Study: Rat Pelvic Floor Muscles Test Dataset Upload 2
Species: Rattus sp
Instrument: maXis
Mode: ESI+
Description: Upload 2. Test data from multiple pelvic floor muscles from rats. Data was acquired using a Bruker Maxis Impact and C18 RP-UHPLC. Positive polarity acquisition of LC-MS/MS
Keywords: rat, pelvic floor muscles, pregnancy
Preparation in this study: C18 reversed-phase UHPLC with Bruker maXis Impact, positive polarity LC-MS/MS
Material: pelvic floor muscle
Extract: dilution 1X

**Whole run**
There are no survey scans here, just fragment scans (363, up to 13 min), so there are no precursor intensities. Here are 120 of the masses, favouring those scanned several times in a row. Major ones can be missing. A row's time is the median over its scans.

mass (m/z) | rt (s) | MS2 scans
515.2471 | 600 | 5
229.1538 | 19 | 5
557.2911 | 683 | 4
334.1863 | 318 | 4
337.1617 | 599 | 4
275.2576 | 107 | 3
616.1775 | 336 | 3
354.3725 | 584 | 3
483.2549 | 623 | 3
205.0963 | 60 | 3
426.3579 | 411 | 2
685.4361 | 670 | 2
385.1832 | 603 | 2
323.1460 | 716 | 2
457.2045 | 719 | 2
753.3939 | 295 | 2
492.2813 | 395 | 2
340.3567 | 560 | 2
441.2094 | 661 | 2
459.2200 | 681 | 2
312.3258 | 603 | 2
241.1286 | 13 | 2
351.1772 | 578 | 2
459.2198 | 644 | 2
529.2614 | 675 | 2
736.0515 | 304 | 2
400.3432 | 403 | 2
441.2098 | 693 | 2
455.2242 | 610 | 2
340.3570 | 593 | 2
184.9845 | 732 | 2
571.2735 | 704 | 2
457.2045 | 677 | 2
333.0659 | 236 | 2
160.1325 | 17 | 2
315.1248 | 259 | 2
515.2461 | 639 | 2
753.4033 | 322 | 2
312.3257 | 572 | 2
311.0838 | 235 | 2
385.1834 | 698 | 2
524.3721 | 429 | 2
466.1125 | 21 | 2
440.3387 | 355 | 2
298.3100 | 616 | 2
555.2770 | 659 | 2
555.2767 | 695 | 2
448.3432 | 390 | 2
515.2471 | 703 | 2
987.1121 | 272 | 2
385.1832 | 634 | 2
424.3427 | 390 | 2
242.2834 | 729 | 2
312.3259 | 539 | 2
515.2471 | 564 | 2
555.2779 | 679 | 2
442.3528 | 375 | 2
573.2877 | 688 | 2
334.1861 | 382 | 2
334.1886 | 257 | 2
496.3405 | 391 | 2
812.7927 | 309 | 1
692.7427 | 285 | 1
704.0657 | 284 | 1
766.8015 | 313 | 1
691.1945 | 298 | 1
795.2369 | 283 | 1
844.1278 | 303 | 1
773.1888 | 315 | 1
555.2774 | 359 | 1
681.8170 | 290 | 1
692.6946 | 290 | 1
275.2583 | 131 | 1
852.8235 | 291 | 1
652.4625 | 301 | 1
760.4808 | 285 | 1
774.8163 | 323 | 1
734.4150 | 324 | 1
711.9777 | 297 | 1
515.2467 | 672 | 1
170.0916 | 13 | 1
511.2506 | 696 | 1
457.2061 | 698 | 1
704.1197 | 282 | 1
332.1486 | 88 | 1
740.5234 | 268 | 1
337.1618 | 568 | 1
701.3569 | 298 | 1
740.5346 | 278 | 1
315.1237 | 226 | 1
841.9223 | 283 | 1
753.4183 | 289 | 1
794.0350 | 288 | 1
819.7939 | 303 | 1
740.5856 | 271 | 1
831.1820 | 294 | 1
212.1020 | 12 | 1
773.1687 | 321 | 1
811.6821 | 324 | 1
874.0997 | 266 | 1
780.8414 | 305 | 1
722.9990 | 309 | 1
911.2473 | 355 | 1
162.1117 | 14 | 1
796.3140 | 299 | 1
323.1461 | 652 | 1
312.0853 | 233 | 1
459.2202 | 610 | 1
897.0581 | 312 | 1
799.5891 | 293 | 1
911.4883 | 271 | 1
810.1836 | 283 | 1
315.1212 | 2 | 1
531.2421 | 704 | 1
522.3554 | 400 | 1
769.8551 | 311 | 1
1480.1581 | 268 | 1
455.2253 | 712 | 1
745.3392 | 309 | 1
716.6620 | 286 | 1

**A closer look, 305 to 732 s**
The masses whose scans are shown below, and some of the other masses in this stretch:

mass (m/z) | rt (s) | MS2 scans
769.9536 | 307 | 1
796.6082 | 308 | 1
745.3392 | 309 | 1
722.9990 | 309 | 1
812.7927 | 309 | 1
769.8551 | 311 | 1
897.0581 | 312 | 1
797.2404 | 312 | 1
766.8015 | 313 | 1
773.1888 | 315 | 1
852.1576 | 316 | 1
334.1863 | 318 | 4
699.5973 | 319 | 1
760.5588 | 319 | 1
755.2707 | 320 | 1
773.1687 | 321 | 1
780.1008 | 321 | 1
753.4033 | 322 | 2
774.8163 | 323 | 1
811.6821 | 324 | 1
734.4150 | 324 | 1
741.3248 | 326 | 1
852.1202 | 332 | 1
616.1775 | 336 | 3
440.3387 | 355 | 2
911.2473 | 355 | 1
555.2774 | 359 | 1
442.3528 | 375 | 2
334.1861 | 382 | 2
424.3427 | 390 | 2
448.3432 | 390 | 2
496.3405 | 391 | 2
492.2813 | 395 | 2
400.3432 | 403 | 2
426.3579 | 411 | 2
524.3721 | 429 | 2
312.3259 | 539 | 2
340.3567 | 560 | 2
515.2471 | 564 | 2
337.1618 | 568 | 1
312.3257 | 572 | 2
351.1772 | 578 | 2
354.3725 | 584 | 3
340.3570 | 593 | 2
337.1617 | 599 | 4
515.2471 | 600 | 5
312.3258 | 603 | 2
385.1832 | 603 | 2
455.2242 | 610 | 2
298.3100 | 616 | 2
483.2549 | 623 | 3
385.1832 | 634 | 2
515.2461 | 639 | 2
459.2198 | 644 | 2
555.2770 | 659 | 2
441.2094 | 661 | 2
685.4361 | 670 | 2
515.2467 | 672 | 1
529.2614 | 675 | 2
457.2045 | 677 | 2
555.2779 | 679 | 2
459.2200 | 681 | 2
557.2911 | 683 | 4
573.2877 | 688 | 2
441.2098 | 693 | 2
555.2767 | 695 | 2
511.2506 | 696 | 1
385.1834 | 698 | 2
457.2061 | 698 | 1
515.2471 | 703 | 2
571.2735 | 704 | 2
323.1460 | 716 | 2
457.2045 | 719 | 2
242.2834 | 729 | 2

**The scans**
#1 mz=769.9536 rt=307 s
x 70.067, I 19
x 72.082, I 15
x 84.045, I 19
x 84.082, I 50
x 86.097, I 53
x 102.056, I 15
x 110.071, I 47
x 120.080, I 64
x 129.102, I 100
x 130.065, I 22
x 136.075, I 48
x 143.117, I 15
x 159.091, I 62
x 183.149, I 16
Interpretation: Fragments with one fitting formula: 159.091 C10H11N2+, 143.117 C7H15N2O+, 130.065 C9H8N+, 120.080 C8H10N+, 110.071 C5H8N3+, 86.097 C5H12N+, 84.045 C4H6NO+. Possible markers: 159.091 (tryptophan immonium), 130.065 (indole methylene), 120.080 (phenylalanine immonium).

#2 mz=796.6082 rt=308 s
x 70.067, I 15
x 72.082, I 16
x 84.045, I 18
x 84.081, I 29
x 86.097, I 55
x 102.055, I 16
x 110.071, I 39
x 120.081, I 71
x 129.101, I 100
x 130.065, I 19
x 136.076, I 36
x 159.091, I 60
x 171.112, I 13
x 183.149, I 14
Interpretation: Fragments with one fitting formula: 159.091 C10H11N2+, 136.076 C8H10NO+, 130.065 C9H8N+, 120.081 C8H10N+, 102.055 C4H8NO2+, 84.081 C5H10N+, 84.045 C4H6NO+. Possible markers: 159.091 (tryptophan immonium), 136.076 (tyrosine immonium), 130.065 (indole methylene).

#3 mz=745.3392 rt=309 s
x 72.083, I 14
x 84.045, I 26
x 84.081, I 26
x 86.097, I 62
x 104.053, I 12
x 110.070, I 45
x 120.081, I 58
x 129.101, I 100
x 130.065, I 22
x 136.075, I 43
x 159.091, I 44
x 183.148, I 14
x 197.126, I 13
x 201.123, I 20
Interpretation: Fragments with one fitting formula: 159.091 C10H11N2+, 130.065 C9H8N+, 120.081 C8H10N+, 110.070 C5H8N3+, 86.097 C5H12N+, 84.081 C5H10N+, 84.045 C4H6NO+. Possible markers: 159.091 (tryptophan immonium), 130.065 (indole methylene), 120.081 (phenylalanine immonium).

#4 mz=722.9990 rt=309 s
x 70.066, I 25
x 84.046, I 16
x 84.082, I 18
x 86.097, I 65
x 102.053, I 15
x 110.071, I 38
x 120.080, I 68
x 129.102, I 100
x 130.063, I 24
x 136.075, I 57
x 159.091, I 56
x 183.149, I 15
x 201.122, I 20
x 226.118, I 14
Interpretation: Fragments with one fitting formula: 159.091 C10H11N2+, 136.075 C8H10NO+, 129.102 C6H13N2O+, 120.080 C8H10N+, 110.071 C5H8N3+. Possible markers: 159.091 (tryptophan immonium), 136.075 (tyrosine immonium), 120.080 (phenylalanine immonium).

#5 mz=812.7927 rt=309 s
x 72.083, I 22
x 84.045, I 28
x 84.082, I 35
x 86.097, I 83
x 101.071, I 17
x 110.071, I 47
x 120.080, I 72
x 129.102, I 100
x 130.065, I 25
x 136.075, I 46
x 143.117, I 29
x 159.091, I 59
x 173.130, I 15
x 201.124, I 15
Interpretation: Fragments with one fitting formula: 159.091 C10H11N2+, 130.065 C9H8N+, 129.102 C6H13N2O+, 120.080 C8H10N+, 101.071 C4H9N2O+, 84.045 C4H6NO+. Possible markers: 159.091 (tryptophan immonium), 130.065 (indole methylene), 120.080 (phenylalanine immonium).

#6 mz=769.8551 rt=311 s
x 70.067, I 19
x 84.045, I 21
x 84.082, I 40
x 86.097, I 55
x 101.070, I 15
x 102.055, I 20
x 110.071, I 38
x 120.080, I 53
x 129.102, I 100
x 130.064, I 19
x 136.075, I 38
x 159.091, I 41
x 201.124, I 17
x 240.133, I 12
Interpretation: Fragments with one fitting formula: 159.091 C10H11N2+, 130.064 C9H8N+, 129.102 C6H13N2O+, 120.080 C8H10N+, 110.071 C5H8N3+, 102.055 C4H8NO2+, 101.070 C4H9N2O+, 84.045 C4H6NO+. Possible markers: 159.091 (tryptophan immonium), 130.064 (indole methylene), 120.080 (phenylalanine immonium).

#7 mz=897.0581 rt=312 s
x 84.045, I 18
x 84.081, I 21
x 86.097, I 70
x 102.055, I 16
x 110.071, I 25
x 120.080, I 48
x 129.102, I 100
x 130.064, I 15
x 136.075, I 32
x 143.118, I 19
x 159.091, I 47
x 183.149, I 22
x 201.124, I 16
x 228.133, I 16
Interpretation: Fragments with one fitting formula: 159.091 C10H11N2+, 130.064 C9H8N+, 129.102 C6H13N2O+, 120.080 C8H10N+, 102.055 C4H8NO2+, 84.081 C5H10N+, 84.045 C4H6NO+. Possible markers: 159.091 (tryptophan immonium), 130.064 (indole methylene), 120.080 (phenylalanine immonium).

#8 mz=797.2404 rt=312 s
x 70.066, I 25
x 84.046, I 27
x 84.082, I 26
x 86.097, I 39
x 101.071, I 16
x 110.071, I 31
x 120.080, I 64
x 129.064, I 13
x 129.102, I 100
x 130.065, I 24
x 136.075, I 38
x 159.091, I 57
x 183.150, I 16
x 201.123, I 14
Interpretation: Fragments with one fitting formula: 159.091 C10H11N2+, 130.065 C9H8N+, 129.102 C6H13N2O+, 120.080 C8H10N+, 101.071 C4H9N2O+. Possible markers: 159.091 (tryptophan immonium), 130.065 (indole methylene), 120.080 (phenylalanine immonium).

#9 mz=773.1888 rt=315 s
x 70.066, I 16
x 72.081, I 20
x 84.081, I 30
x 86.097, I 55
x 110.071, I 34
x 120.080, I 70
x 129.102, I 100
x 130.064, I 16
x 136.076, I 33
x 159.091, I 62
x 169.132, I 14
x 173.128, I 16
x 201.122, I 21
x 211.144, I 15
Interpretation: Fragments with one fitting formula: 173.128 C8H17N2O2+, 159.091 C10H11N2+, 136.076 C8H10NO+, 130.064 C9H8N+, 120.080 C8H10N+. Possible markers: 159.091 (tryptophan immonium), 136.076 (tyrosine immonium), 130.064 (indole methylene).

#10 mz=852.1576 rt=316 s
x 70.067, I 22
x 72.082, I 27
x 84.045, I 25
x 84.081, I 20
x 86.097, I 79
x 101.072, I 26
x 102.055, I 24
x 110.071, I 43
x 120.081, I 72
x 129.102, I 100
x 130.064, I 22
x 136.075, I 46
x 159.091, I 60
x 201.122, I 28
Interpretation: Fragments with one fitting formula: 159.091 C10H11N2+, 130.064 C9H8N+, 129.102 C6H13N2O+, 120.081 C8H10N+, 102.055 C4H8NO2+, 86.097 C5H12N+. Possible markers: 159.091 (tryptophan immonium), 130.064 (indole methylene), 120.081 (phenylalanine immonium).

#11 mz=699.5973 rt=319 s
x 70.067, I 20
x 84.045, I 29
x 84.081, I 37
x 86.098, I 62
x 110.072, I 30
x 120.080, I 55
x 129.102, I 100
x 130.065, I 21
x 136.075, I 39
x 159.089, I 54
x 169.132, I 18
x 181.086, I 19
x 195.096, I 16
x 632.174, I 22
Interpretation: Fragments with one fitting formula: 130.065 C9H8N+, 129.102 C6H13N2O+, 120.080 C8H10N+, 84.081 C5H10N+, 84.045 C4H6NO+. Possible markers: 130.065 (indole methylene), 120.080 (phenylalanine immonium), 84.081 (lysine or pipecolate immonium).

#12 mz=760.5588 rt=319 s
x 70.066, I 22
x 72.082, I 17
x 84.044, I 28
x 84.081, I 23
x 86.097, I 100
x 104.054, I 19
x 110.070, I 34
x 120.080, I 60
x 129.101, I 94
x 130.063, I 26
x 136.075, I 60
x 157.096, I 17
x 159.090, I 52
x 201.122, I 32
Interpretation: Fragments with one fitting formula: 120.080 C8H10N+, 84.081 C5H10N+, 84.044 C4H6NO+. Possible markers: 120.080 (phenylalanine immonium), 84.081 (lysine or pipecolate immonium), 84.044 (glutamate or glutamine fragment).

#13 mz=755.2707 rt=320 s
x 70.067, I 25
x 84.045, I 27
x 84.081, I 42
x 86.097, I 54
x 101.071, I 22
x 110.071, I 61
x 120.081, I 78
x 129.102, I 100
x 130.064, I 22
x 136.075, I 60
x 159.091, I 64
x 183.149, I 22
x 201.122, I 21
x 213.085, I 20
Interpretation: Fragments with one fitting formula: 159.091 C10H11N2+, 130.064 C9H8N+, 120.081 C8H10N+, 110.071 C5H8N3+, 101.071 C4H9N2O+, 86.097 C5H12N+, 84.045 C4H6NO+. Possible markers: 159.091 (tryptophan immonium), 130.064 (indole methylene), 120.081 (phenylalanine immonium).

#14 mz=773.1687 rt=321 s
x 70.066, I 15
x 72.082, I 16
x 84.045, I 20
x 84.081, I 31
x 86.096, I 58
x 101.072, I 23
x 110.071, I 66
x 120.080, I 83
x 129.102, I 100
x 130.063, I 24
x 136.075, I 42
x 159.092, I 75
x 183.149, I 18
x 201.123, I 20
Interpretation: Fragments with one fitting formula: 129.102 C6H13N2O+, 120.080 C8H10N+, 86.096 C5H12N+, 84.045 C4H6NO+. Possible markers: 120.080 (phenylalanine immonium), 86.096 (leucine or isoleucine immonium), 84.045 (glutamate or glutamine fragment).

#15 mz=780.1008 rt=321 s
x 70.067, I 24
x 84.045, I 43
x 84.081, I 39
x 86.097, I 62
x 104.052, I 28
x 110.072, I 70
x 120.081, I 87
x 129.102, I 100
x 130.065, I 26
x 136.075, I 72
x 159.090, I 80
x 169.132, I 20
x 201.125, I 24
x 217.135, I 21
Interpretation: Fragments with one fitting formula: 159.090 C10H11N2+, 130.065 C9H8N+, 129.102 C6H13N2O+, 120.081 C8H10N+, 86.097 C5H12N+, 84.081 C5H10N+. Possible markers: 159.090 (tryptophan immonium), 130.065 (indole methylene), 120.081 (phenylalanine immonium).

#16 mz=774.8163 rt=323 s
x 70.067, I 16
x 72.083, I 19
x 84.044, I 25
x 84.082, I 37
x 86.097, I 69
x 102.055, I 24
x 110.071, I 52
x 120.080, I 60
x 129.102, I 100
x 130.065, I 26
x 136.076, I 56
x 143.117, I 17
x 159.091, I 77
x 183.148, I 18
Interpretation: Fragments with one fitting formula: 159.091 C10H11N2+, 136.076 C8H10NO+, 130.065 C9H8N+, 120.080 C8H10N+, 102.055 C4H8NO2+, 86.097 C5H12N+, 84.044 C4H6NO+. Possible markers: 159.091 (tryptophan immonium), 136.076 (tyrosine immonium), 130.065 (indole methylene).

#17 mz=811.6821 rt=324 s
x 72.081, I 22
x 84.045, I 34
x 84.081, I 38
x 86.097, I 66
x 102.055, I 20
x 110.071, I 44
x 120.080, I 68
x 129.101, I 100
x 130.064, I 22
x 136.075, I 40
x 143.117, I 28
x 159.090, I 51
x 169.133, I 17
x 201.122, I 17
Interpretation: Fragments with one fitting formula: 169.133 C9H17N2O+, 120.080 C8H10N+, 110.071 C5H8N3+, 102.055 C4H8NO2+, 84.081 C5H10N+, 72.081 C4H10N+. Possible markers: 120.080 (phenylalanine immonium), 110.071 (histidine immonium), 84.081 (lysine or pipecolate immonium).

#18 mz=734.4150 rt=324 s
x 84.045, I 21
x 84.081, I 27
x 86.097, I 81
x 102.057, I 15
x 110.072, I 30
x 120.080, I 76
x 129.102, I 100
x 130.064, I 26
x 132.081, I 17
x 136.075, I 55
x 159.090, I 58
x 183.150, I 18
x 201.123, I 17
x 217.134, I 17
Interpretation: Fragments with one fitting formula: 132.081 C9H10N+, 130.064 C9H8N+, 129.102 C6H13N2O+, 120.080 C8H10N+, 84.081 C5H10N+. Possible markers: 130.064 (indole methylene), 120.080 (phenylalanine immonium), 84.081 (lysine or pipecolate immonium).

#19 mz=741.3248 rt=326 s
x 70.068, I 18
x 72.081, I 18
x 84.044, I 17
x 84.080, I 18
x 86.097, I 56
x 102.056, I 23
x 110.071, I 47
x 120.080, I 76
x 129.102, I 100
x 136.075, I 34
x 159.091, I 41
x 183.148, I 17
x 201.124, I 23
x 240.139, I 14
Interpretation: Fragments with one fitting formula: 159.091 C10H11N2+, 136.075 C8H10NO+, 129.102 C6H13N2O+, 120.080 C8H10N+, 86.097 C5H12N+, 84.080 C5H10N+, 84.044 C4H6NO+, 72.081 C4H10N+. Possible markers: 159.091 (tryptophan immonium), 136.075 (tyrosine immonium), 120.080 (phenylalanine immonium).

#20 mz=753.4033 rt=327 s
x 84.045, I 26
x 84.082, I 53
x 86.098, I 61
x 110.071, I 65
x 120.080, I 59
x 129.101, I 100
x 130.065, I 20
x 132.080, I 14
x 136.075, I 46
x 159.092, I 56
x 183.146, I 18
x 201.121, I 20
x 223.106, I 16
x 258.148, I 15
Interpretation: Fragments with one fitting formula: 159.092 C10H11N2+, 132.080 C9H10N+, 130.065 C9H8N+, 120.080 C8H10N+, 84.045 C4H6NO+. Possible markers: 159.092 (tryptophan immonium), 130.065 (indole methylene), 120.080 (phenylalanine immonium).

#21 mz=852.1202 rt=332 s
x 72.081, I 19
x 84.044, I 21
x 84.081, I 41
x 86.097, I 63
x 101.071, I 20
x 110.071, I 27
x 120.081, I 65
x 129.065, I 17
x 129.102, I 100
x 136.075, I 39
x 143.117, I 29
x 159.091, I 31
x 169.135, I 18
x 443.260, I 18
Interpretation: Fragments with one fitting formula: 159.091 C10H11N2+, 129.065 C5H9N2O2+, 120.081 C8H10N+, 101.071 C4H9N2O+, 86.097 C5H12N+, 84.044 C4H6NO+. Possible markers: 159.091 (tryptophan immonium), 120.081 (phenylalanine immonium), 86.097 (leucine or isoleucine immonium).

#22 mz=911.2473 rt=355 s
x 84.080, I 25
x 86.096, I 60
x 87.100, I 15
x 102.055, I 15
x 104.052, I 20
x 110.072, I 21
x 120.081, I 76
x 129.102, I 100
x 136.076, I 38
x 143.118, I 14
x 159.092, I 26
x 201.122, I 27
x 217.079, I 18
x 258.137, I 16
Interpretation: Fragments with one fitting formula: 143.118 C7H15N2O+, 136.076 C8H10NO+, 129.102 C6H13N2O+, 120.081 C8H10N+, 102.055 C4H8NO2+, 86.096 C5H12N+, 84.080 C5H10N+. Possible markers: 136.076 (tyrosine immonium), 120.081 (phenylalanine immonium), 86.096 (leucine or isoleucine immonium).

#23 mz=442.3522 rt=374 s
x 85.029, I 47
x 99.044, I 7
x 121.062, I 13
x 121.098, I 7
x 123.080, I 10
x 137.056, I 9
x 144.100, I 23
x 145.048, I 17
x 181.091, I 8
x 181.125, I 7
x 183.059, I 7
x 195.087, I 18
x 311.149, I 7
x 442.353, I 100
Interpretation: CAR 18:1;O, C25H47NO5, [M+H]+; acylcarnitine by its class-specific fragments.
Peak assignments:
- m/z 85.029 C4H5O2+
- m/z 99.044 C5H7O2+
- m/z 123.080 C8H11O+
- m/z 144.100 C7H14NO2+
- m/z 145.048 C6H9O4+
- m/z 442.353 precursor

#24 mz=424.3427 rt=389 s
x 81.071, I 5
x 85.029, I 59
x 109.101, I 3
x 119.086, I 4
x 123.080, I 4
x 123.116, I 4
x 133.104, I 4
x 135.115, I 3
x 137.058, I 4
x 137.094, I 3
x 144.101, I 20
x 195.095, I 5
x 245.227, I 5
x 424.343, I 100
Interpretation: acylcarnitine; CAR 18:2; C25H45NO4; [M+H]+. Double-bond position and branching are not determined.
Peak assignments:
- m/z 85.029 C4H5O2+
- m/z 109.101 C8H13+
- m/z 123.080 C8H11O+
- m/z 123.116 C9H15+
- m/z 144.101 C7H14NO2+
- m/z 424.343 precursor

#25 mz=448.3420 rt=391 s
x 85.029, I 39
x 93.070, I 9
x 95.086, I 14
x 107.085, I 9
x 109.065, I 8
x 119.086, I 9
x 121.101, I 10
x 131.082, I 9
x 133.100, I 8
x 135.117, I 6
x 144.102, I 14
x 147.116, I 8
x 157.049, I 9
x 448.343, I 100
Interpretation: Ion formula C27H46NO4+; adduct and structure open. Confidence 0.99. Class: Fatty Acyls.
Peak assignments:
- m/z 85.029 C4H5O2+
- m/z 93.070 C7H9+
- m/z 95.086 C7H11+
- m/z 107.085 C8H11+
- m/z 109.065 C7H9O+
- m/z 119.086 C9H11+
- m/z 121.101 C9H13+
- m/z 133.100 C10H13+
- m/z 135.117 C10H15+
- m/z 144.102 C7H14NO2+
- m/z 147.116 C11H15+
- m/z 157.049 C7H9O4+
- m/z 448.343 precursor

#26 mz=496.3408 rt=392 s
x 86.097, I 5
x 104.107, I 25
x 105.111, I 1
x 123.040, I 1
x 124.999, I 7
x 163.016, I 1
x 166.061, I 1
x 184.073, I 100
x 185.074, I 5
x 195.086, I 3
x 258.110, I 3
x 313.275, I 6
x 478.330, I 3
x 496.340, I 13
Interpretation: [M+H]+ of LPC 16:0, C24H50NO7P (rule-based lipid annotation).
Peak assignments:
- m/z 104.107 C5H14NO+
- m/z 124.999 C2H6O4P+
- m/z 184.073 C5H15NO4P+
- m/z 496.340 precursor

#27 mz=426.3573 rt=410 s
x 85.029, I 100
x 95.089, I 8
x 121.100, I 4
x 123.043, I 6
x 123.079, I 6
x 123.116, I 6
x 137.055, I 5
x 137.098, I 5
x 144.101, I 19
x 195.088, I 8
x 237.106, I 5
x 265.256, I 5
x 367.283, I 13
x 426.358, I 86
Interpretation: acylcarnitine; CAR 18:1; C25H47NO4; [M+H]+. The chain is known only by its carbons and double bonds.
Peak assignments:
- m/z 121.100 C9H13+
- m/z 123.079 C8H11O+
- m/z 123.116 C9H15+
- m/z 144.101 C7H14NO2+
- m/z 367.283 C22H39O4+ (C3H9N lost)
- m/z 426.358 precursor

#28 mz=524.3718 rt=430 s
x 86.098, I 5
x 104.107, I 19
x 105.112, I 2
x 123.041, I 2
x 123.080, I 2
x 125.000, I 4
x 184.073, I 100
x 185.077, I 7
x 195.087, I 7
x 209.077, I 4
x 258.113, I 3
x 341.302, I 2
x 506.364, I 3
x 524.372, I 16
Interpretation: [M+H]+ of LPC 18:0, C26H54NO7P (rule-based lipid annotation). Branching and the place of the chain on the backbone are not determined.
Peak assignments:
- m/z 104.107 C5H14NO+
- m/z 125.000 C2H6O4P+
- m/z 184.073 C5H15NO4P+
- m/z 524.372 precursor

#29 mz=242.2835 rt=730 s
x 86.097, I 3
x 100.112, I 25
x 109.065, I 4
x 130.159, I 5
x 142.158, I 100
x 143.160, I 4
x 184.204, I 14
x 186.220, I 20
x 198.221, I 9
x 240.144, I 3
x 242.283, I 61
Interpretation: Tetrabutylammonium, CCCC[N+](CCCC)(CCCC)CCCC; C16H36N, [M]+. No standard was run. Confidence 0.96. Class: Organonitrogen compounds.
Peak assignments:
- m/z 100.112 C6H14N+
- m/z 130.159 C8H20N+
- m/z 142.158 C9H20N+
- m/z 198.221 C13H28N+ (C3H8 lost)
- m/z 242.283 precursor
Chance of each structure for C16H36N [M]+:
- Tetrabutylammonium, CCCC[N+](CCCC)(CCCC)CCCC 96%
- not listed 4%

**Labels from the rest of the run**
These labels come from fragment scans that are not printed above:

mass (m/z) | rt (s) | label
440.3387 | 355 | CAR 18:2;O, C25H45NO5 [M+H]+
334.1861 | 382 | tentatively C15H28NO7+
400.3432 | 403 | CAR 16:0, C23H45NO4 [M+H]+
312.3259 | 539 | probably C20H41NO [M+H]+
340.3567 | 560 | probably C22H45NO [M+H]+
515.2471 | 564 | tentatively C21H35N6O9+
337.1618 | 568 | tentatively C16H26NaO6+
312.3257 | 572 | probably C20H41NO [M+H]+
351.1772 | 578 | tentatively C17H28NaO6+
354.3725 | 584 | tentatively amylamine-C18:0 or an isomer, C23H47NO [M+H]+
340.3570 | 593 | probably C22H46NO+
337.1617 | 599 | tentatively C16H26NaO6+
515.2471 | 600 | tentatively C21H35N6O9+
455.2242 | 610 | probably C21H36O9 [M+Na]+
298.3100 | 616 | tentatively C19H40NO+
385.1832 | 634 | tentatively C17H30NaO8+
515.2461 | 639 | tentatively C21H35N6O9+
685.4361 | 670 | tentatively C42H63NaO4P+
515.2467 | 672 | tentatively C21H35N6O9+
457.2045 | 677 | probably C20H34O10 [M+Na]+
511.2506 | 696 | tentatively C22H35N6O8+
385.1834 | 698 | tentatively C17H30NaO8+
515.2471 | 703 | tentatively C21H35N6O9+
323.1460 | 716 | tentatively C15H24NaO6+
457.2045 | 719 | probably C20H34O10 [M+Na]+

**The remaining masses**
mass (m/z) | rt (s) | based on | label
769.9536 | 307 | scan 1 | unknown
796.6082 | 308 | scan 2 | unknown
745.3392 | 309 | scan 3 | unknown
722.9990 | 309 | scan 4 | unknown
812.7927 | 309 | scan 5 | unknown
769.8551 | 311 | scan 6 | unknown
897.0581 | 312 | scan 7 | unknown
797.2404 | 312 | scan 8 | unknown
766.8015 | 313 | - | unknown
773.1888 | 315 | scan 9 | unknown
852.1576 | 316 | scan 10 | unknown
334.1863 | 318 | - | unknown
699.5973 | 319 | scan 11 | unknown
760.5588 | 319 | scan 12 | unknown
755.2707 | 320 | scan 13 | unknown
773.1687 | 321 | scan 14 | unknown
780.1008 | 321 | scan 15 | unknown
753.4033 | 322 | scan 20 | unknown
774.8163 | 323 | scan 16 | unknown
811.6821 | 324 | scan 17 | unknown
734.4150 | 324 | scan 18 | unknown
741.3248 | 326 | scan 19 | unknown
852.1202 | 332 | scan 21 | unknown
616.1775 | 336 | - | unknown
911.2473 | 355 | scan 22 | unknown
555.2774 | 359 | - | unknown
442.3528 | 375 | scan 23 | CAR 18:1;O, C25H47NO5 [M+H]+
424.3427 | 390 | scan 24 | CAR 18:2, C25H45NO4 [M+H]+
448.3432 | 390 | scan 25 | C27H46NO4+
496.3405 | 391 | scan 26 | LPC 16:0, C24H50NO7P [M+H]+
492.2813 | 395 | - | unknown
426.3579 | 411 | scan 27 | CAR 18:1, C25H47NO4 [M+H]+
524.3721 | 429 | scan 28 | LPC 18:0, C26H54NO7P [M+H]+
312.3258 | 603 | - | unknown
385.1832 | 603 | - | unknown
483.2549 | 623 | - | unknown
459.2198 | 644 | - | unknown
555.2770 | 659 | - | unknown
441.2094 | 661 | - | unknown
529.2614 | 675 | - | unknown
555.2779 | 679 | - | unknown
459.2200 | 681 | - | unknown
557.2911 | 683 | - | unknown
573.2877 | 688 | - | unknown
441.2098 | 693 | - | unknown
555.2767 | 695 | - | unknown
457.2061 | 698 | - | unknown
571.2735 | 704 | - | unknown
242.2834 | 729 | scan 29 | Tetrabutylammonium, C16H36N [M]+, usually a lab contaminant